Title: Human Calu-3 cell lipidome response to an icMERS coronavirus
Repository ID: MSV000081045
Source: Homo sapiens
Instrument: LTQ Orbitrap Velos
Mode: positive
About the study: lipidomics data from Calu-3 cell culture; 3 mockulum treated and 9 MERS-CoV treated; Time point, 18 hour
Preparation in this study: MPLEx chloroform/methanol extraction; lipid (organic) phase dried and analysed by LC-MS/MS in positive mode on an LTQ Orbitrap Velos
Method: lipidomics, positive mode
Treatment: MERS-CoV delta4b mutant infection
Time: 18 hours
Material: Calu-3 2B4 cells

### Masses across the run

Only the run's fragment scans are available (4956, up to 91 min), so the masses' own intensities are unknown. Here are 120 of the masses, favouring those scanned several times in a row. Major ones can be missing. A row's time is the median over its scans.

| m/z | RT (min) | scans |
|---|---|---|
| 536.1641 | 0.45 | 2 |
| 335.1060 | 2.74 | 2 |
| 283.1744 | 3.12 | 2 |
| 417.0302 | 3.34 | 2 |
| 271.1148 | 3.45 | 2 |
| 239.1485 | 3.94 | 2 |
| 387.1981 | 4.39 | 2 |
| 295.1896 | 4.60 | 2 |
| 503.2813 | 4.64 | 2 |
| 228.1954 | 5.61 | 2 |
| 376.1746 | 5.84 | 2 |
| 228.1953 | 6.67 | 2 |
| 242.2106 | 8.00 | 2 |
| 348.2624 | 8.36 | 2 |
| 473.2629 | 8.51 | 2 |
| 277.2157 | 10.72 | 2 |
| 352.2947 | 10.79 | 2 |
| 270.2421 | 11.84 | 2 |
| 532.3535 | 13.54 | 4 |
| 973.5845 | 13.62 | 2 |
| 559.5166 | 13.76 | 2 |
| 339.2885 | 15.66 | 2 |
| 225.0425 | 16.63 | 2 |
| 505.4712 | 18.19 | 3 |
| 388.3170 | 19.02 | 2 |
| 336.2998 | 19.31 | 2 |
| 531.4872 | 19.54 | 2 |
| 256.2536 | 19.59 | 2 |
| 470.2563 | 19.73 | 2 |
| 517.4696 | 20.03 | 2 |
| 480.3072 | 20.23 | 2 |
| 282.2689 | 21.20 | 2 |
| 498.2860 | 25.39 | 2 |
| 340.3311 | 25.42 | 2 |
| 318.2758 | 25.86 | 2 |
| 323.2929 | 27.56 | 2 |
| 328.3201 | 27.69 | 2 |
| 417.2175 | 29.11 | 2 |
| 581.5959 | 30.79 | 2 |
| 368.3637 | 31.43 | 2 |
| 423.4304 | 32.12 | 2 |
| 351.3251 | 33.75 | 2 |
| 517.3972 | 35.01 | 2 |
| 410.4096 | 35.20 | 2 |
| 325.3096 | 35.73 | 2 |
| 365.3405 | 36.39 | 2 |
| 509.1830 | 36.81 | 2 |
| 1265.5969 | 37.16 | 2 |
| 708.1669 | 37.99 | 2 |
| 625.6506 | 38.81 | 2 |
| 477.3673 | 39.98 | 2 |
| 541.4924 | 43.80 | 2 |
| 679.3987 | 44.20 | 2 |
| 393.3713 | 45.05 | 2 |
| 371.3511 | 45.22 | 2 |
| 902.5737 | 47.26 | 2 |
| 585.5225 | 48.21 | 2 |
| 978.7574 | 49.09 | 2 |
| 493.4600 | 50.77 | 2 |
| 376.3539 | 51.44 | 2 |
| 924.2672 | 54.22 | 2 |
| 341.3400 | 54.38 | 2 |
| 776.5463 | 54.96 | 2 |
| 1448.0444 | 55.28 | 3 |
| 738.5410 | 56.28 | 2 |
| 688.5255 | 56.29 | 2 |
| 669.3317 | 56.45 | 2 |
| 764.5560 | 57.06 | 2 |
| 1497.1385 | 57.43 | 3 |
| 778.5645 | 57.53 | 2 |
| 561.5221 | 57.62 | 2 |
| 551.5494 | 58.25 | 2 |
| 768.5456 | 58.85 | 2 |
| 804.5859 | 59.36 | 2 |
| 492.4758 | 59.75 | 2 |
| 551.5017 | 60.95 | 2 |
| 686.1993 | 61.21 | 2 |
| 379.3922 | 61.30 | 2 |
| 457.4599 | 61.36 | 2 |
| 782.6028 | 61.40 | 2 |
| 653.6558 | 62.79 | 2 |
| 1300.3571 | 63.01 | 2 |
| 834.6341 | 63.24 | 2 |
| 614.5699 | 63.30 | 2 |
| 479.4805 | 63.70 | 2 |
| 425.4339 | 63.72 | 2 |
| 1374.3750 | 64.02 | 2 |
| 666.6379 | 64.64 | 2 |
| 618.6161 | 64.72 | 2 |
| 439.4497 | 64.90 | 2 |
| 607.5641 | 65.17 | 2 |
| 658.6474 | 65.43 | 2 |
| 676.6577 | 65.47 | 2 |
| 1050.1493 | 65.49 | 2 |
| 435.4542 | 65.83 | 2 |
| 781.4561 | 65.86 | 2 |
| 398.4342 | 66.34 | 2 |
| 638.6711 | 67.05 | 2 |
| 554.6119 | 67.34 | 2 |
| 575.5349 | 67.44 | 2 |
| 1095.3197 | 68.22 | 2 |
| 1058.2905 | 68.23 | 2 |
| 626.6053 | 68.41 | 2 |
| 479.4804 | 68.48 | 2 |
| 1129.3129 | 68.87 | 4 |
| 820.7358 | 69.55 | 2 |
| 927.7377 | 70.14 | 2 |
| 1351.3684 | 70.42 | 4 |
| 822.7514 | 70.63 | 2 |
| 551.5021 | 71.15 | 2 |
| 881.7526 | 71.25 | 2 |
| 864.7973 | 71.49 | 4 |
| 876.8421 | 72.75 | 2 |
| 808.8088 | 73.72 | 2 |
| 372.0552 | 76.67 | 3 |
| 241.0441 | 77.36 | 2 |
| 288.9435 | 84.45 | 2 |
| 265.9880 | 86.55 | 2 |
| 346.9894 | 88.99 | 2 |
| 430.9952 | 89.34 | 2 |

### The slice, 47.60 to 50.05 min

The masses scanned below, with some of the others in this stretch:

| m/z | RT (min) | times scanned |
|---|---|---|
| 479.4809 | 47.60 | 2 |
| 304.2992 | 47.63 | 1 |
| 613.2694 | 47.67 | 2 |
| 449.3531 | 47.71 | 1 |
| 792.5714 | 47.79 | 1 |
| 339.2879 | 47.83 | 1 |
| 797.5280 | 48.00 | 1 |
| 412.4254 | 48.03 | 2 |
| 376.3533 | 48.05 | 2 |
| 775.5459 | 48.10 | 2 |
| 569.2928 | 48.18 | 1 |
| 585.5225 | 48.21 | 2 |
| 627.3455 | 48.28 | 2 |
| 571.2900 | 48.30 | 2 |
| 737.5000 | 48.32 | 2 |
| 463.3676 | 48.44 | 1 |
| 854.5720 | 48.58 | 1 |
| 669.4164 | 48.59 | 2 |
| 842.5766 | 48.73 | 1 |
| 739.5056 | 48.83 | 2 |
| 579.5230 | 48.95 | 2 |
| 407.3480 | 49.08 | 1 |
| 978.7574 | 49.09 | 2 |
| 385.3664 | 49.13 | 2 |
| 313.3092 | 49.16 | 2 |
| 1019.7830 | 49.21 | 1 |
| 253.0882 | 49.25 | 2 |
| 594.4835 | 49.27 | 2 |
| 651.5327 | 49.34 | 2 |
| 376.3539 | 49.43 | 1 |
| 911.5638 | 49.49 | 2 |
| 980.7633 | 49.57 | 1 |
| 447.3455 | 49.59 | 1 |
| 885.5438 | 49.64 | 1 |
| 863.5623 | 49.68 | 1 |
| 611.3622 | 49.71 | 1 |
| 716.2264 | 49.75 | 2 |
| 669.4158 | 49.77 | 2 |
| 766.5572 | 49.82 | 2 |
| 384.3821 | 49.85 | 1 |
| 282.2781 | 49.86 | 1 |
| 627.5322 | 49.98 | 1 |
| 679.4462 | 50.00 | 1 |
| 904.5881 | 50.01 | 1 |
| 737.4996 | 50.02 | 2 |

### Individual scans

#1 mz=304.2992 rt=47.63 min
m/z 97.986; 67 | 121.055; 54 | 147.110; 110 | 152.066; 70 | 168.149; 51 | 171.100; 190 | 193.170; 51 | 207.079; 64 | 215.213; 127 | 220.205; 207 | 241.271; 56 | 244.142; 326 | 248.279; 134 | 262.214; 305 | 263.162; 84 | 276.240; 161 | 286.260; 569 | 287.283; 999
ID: Ion formula probably C21H38N+.

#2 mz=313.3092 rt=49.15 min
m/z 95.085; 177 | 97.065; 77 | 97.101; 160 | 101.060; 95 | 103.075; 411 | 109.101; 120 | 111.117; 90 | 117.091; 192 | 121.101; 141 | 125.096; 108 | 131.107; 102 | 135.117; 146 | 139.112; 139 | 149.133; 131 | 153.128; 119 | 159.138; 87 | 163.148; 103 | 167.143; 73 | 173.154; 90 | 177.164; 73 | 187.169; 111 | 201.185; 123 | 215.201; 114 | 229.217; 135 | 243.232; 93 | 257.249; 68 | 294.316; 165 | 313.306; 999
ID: Ion C20H41O2+, likely [M+H]+ of C20H40O2; structure open. Confidence 0.98.
Chance of each structure for C20H40O2 [M+H]+: 27% Methyl nonadecanoate, CCCCCCCCCCCCCCCCCCC(=O)OC | 73% none of these
Assigned peaks: 95.085 C7H11+ | 97.065 C6H9O+ | 97.101 C7H13+ | 101.060 C5H9O2+ | 103.075 C5H11O2+ | 109.101 C8H13+ | 111.117 C8H15+ | 117.091 C6H13O2+ loss of C14H28 | 121.101 C9H13+ | 125.096 C8H13O+ | 131.107 C7H15O2+ loss of C13H26 | 135.117 C10H15+ | 139.112 C9H15O+ | 149.133 C11H17+ | 153.128 C10H17O+ | 159.138 C9H19O2+ loss of C11H22 | 163.148 C12H19+ | 167.143 C11H19O+ | 173.154 C10H21O2+ loss of C10H20 | 187.169 C11H23O2+ loss of C9H18 | 201.185 C12H25O2+ loss of C8H16 | 215.201 C13H27O2+ loss of C7H14 | 229.217 C14H29O2+ loss of C6H12 | 243.232 C15H31O2+ loss of C5H10 | 257.249 C16H33O2+ loss of C4H8

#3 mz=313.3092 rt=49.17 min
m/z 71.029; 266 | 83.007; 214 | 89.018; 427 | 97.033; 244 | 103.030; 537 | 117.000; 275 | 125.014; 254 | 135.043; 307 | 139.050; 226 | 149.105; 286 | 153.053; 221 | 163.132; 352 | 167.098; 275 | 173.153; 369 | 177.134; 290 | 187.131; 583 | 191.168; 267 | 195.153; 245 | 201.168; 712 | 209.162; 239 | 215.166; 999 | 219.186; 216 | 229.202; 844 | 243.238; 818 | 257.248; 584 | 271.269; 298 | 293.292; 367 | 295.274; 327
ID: Ion formula probably C20H41O2+. Much of the strong signal is not assigned to this ion.

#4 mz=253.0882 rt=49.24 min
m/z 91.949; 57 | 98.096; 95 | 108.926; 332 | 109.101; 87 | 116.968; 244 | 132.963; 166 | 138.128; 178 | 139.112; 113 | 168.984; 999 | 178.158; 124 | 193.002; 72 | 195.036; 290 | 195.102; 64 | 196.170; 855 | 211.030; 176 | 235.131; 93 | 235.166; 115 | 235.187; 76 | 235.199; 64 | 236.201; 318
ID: By mass alone: 139.112 C9H15O+, 109.101 C8H13+.

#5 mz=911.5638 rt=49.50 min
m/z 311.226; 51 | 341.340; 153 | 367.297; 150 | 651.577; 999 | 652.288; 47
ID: Ion formula probably C47H85NaO13P+. A better scan would help confirm this.

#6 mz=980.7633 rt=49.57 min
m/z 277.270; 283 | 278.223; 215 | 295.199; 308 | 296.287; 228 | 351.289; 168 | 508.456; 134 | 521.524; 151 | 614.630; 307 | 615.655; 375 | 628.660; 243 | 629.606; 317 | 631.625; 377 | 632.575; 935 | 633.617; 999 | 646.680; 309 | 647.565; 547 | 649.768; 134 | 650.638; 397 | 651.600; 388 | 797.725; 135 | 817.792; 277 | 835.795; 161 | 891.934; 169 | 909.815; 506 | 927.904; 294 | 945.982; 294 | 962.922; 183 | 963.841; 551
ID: Ion formula probably C57H104NO11+. What was isolated is the M+2 isotope of that ion.

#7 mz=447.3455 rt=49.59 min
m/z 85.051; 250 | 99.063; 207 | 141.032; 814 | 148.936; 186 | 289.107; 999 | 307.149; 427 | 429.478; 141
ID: Ion formula probably C28H47O4+. A better scan would help confirm this. Much of the strong signal is not assigned to this ion.

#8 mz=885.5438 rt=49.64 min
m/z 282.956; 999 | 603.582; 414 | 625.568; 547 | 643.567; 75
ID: Ion formula probably C45H83NaO13P+. A better scan would help confirm this.

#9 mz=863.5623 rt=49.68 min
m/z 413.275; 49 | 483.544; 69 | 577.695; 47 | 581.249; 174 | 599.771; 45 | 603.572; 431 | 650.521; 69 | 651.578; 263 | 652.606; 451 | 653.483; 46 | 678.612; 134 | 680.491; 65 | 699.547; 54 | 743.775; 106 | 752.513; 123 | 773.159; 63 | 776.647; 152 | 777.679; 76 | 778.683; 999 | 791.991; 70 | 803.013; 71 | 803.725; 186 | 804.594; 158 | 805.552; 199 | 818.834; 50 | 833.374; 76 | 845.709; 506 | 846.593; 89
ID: Ion formula probably C45H84O13P+. Another ion of the same compound would help confirm this.

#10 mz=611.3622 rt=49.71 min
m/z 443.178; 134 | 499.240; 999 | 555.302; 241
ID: Ion formula probably C40H52O3P+. Confidence 0.66.
Chance of each structure for C40H51O3P [M+H]+: 10% CC(C)(C)c1ccc(OP(Oc2ccc(-c3ccccc3)cc2)Oc2ccc(C(C)(C)C)cc2C(C)(C)C)c(C(C)(C)C)c1 (in silico) | 90% none of these
Assigned peaks: 443.178 C28H28O3P+ loss of C12H24 | 499.240 C32H36O3P+ loss of C8H16 | 555.302 C36H44O3P+ loss of C4H8

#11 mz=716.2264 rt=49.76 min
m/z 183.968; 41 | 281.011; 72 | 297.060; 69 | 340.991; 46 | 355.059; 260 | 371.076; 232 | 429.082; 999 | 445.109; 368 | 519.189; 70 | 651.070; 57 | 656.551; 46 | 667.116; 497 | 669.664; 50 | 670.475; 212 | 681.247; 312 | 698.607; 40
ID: Reads as siloxane background ion. A better scan would help confirm this. Confidence 0.93.

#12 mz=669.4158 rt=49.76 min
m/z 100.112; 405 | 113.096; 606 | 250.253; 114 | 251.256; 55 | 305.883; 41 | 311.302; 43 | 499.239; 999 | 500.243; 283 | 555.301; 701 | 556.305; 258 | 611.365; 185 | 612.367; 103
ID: By mass alone: 113.096 C7H13O+, 100.112 C6H14N+.

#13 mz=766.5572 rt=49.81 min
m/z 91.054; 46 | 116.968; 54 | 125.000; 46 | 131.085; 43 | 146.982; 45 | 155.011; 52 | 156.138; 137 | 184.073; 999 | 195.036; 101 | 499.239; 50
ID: Ion formula probably C40H81NO10P+. Confidence 0.81. Class: Glycerophospholipids.
Assigned peaks: 91.054 C7H7+ | 125.000 C2H6O4P+ | 131.085 C10H11+ | 155.011 C3H8O5P+ | 156.138 C9H18NO+ | 184.073 C5H15NO4P+

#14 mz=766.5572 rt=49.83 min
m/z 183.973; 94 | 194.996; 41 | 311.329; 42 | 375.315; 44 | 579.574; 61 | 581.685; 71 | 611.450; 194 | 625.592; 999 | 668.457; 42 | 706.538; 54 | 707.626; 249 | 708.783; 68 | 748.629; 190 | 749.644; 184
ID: Ion formula probably C40H81NO10P+. Confidence 0.74. Class: Glycerophospholipids.
Assigned peaks: 706.538 C38H77NO8P+ loss of C2H4O2

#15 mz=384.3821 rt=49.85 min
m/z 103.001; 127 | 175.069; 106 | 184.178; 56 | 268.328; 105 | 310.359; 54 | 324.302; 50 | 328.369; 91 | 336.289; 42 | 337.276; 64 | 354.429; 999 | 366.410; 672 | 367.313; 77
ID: Ion formula probably C24H50NO2+.

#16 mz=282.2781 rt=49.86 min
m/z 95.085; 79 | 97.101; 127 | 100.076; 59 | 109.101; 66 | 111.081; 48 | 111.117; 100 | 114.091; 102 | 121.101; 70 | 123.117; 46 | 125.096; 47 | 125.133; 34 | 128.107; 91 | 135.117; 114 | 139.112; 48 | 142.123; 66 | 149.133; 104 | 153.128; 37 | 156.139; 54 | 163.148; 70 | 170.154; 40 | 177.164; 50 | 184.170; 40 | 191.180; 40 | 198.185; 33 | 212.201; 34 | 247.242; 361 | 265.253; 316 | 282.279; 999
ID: A weak lead: FA 18:1 amide, C18H35NO, [M+H]+. Confidence 0.61.
Assigned peaks: 95.085 C7H11+ loss of C11H25NO | 97.101 C7H13+ loss of C11H23NO | 100.076 C5H10NO+ loss of C13H26 | 109.101 C8H13+ loss of C10H23NO | 111.081 C7H11O+ loss of C11H25N | 111.117 C8H15+ loss of C10H21NO | 114.091 C6H12NO+ loss of C12H24 | 121.101 C9H13+ | 123.117 C9H15+ loss of C9H21NO | 125.096 C8H13O+ loss of C10H23N | 125.133 C9H17+ loss of C9H19NO | 128.107 C7H14NO+ loss of C11H22 | 135.117 C10H15+ | 139.112 C9H15O+ loss of C9H21N | 142.123 C8H16NO+ loss of C10H20 | 149.133 C11H17+ | 153.128 C10H17O+ loss of C8H19N | 156.139 C9H18NO+ loss of C9H18 | 170.154 C10H20NO+ loss of C8H16 | 184.170 C11H22NO+ loss of C7H14 | 198.185 C12H24NO+ loss of C6H12 | 212.201 C13H26NO+ loss of C5H10 | 247.242 C18H31+ loss of H2O + NH3 | 265.253 C18H33O+ loss of NH3 | 282.279 precursor

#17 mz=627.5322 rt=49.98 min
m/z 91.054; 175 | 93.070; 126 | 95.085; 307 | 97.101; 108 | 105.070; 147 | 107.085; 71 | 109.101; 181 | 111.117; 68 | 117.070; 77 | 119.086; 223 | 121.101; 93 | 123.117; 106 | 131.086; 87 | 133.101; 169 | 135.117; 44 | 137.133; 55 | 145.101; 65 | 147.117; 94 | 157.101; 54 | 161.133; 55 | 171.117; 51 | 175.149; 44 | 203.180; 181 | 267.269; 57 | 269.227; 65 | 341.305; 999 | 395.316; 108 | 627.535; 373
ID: Ion formula probably C41H71O4+.
Assigned peaks: 91.054 C7H7+ | 93.070 C7H9+ | 95.085 C7H11+ | 97.101 C7H13+ | 105.070 C8H9+ | 107.085 C8H11+ | 109.101 C8H13+ | 111.117 C8H15+ | 117.070 C9H9+ | 119.086 C9H11+ | 121.101 C9H13+ | 123.117 C9H15+ | 131.086 C10H11+ | 133.101 C10H13+ | 135.117 C10H15+ | 137.133 C10H17+ | 145.101 C11H13+ | 147.117 C11H15+ | 157.101 C12H13+ | 161.133 C12H17+ | 171.117 C13H15+ | 175.149 C13H19+ | 203.180 C15H23+ | 267.269 C18H35O+ | 269.227 C20H29+ | 341.305 C21H41O3+ | 395.316 C24H43O4+ | 627.535 precursor

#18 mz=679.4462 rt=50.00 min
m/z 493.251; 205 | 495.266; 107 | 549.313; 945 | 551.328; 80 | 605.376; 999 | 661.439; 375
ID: Neutral losses: H2O to 661.439. Ranked ion formulas (unconfirmed): C42H64O5P+, score 0.47; C32H63N4O11+, score 0.18.

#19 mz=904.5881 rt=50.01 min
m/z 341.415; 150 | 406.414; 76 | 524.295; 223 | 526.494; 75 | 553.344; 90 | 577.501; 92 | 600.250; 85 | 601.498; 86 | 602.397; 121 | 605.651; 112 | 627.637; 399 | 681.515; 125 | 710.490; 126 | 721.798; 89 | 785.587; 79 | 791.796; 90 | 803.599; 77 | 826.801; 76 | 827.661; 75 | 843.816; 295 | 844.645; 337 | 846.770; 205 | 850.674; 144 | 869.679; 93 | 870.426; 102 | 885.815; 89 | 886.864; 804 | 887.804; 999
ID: Ion formula probably C47H87NO13P+. Much of the strong signal is not assigned to this ion.

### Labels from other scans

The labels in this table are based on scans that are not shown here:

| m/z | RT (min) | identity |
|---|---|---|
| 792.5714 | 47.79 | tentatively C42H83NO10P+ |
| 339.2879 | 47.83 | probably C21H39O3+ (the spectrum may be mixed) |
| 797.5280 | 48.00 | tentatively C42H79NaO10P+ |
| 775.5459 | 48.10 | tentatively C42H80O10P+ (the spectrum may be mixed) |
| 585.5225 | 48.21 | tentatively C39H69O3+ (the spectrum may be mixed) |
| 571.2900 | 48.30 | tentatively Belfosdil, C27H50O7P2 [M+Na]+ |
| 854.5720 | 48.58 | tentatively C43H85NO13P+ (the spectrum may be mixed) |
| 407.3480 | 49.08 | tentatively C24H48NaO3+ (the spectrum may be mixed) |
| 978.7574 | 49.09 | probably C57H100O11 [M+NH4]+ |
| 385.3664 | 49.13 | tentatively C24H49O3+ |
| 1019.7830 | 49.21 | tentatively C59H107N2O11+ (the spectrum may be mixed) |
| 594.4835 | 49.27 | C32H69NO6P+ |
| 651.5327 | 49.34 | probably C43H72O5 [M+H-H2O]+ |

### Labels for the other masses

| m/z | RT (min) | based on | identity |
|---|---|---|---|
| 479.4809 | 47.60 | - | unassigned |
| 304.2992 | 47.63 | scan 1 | tentatively C21H38N+ |
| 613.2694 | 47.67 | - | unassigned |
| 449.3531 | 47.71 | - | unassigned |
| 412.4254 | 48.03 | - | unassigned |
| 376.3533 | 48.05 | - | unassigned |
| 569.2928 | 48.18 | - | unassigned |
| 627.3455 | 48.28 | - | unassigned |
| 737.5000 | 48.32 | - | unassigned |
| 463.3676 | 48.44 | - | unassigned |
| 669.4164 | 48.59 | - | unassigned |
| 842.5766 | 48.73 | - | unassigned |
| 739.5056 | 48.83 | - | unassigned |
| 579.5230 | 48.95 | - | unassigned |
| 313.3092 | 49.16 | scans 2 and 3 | probably C20H40O2 [M+H]+ |
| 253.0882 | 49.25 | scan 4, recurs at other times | unassigned (perhaps background, or a peak's tail) |
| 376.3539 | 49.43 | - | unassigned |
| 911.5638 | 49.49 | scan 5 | tentatively C47H85NaO13P+ |
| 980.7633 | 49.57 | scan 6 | perhaps an isotope peak of C57H104NO11+ |
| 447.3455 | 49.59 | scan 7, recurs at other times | tentatively C28H47O4+ (the spectrum may be mixed) (perhaps background, or a peak's tail) |
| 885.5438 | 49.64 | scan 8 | tentatively C45H83NaO13P+ |
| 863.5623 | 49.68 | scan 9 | tentatively C45H84O13P+ |
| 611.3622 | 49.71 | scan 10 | tentatively C40H52O3P+ |
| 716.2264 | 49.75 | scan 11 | probably a siloxane background ion |
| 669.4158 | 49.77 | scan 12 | unassigned |
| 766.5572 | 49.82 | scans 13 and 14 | tentatively C40H81NO10P+ |
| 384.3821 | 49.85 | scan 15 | tentatively C24H50NO2+ |
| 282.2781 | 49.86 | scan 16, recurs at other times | tentatively FA 18:1 amide, C18H35NO [M+H]+, usually a lab contaminant (perhaps background, or a peak's tail) |
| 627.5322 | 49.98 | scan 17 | tentatively C41H71O4+ |
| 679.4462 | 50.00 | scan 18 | unassigned |
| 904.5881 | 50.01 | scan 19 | tentatively C47H87NO13P+ (the spectrum may be mixed) |
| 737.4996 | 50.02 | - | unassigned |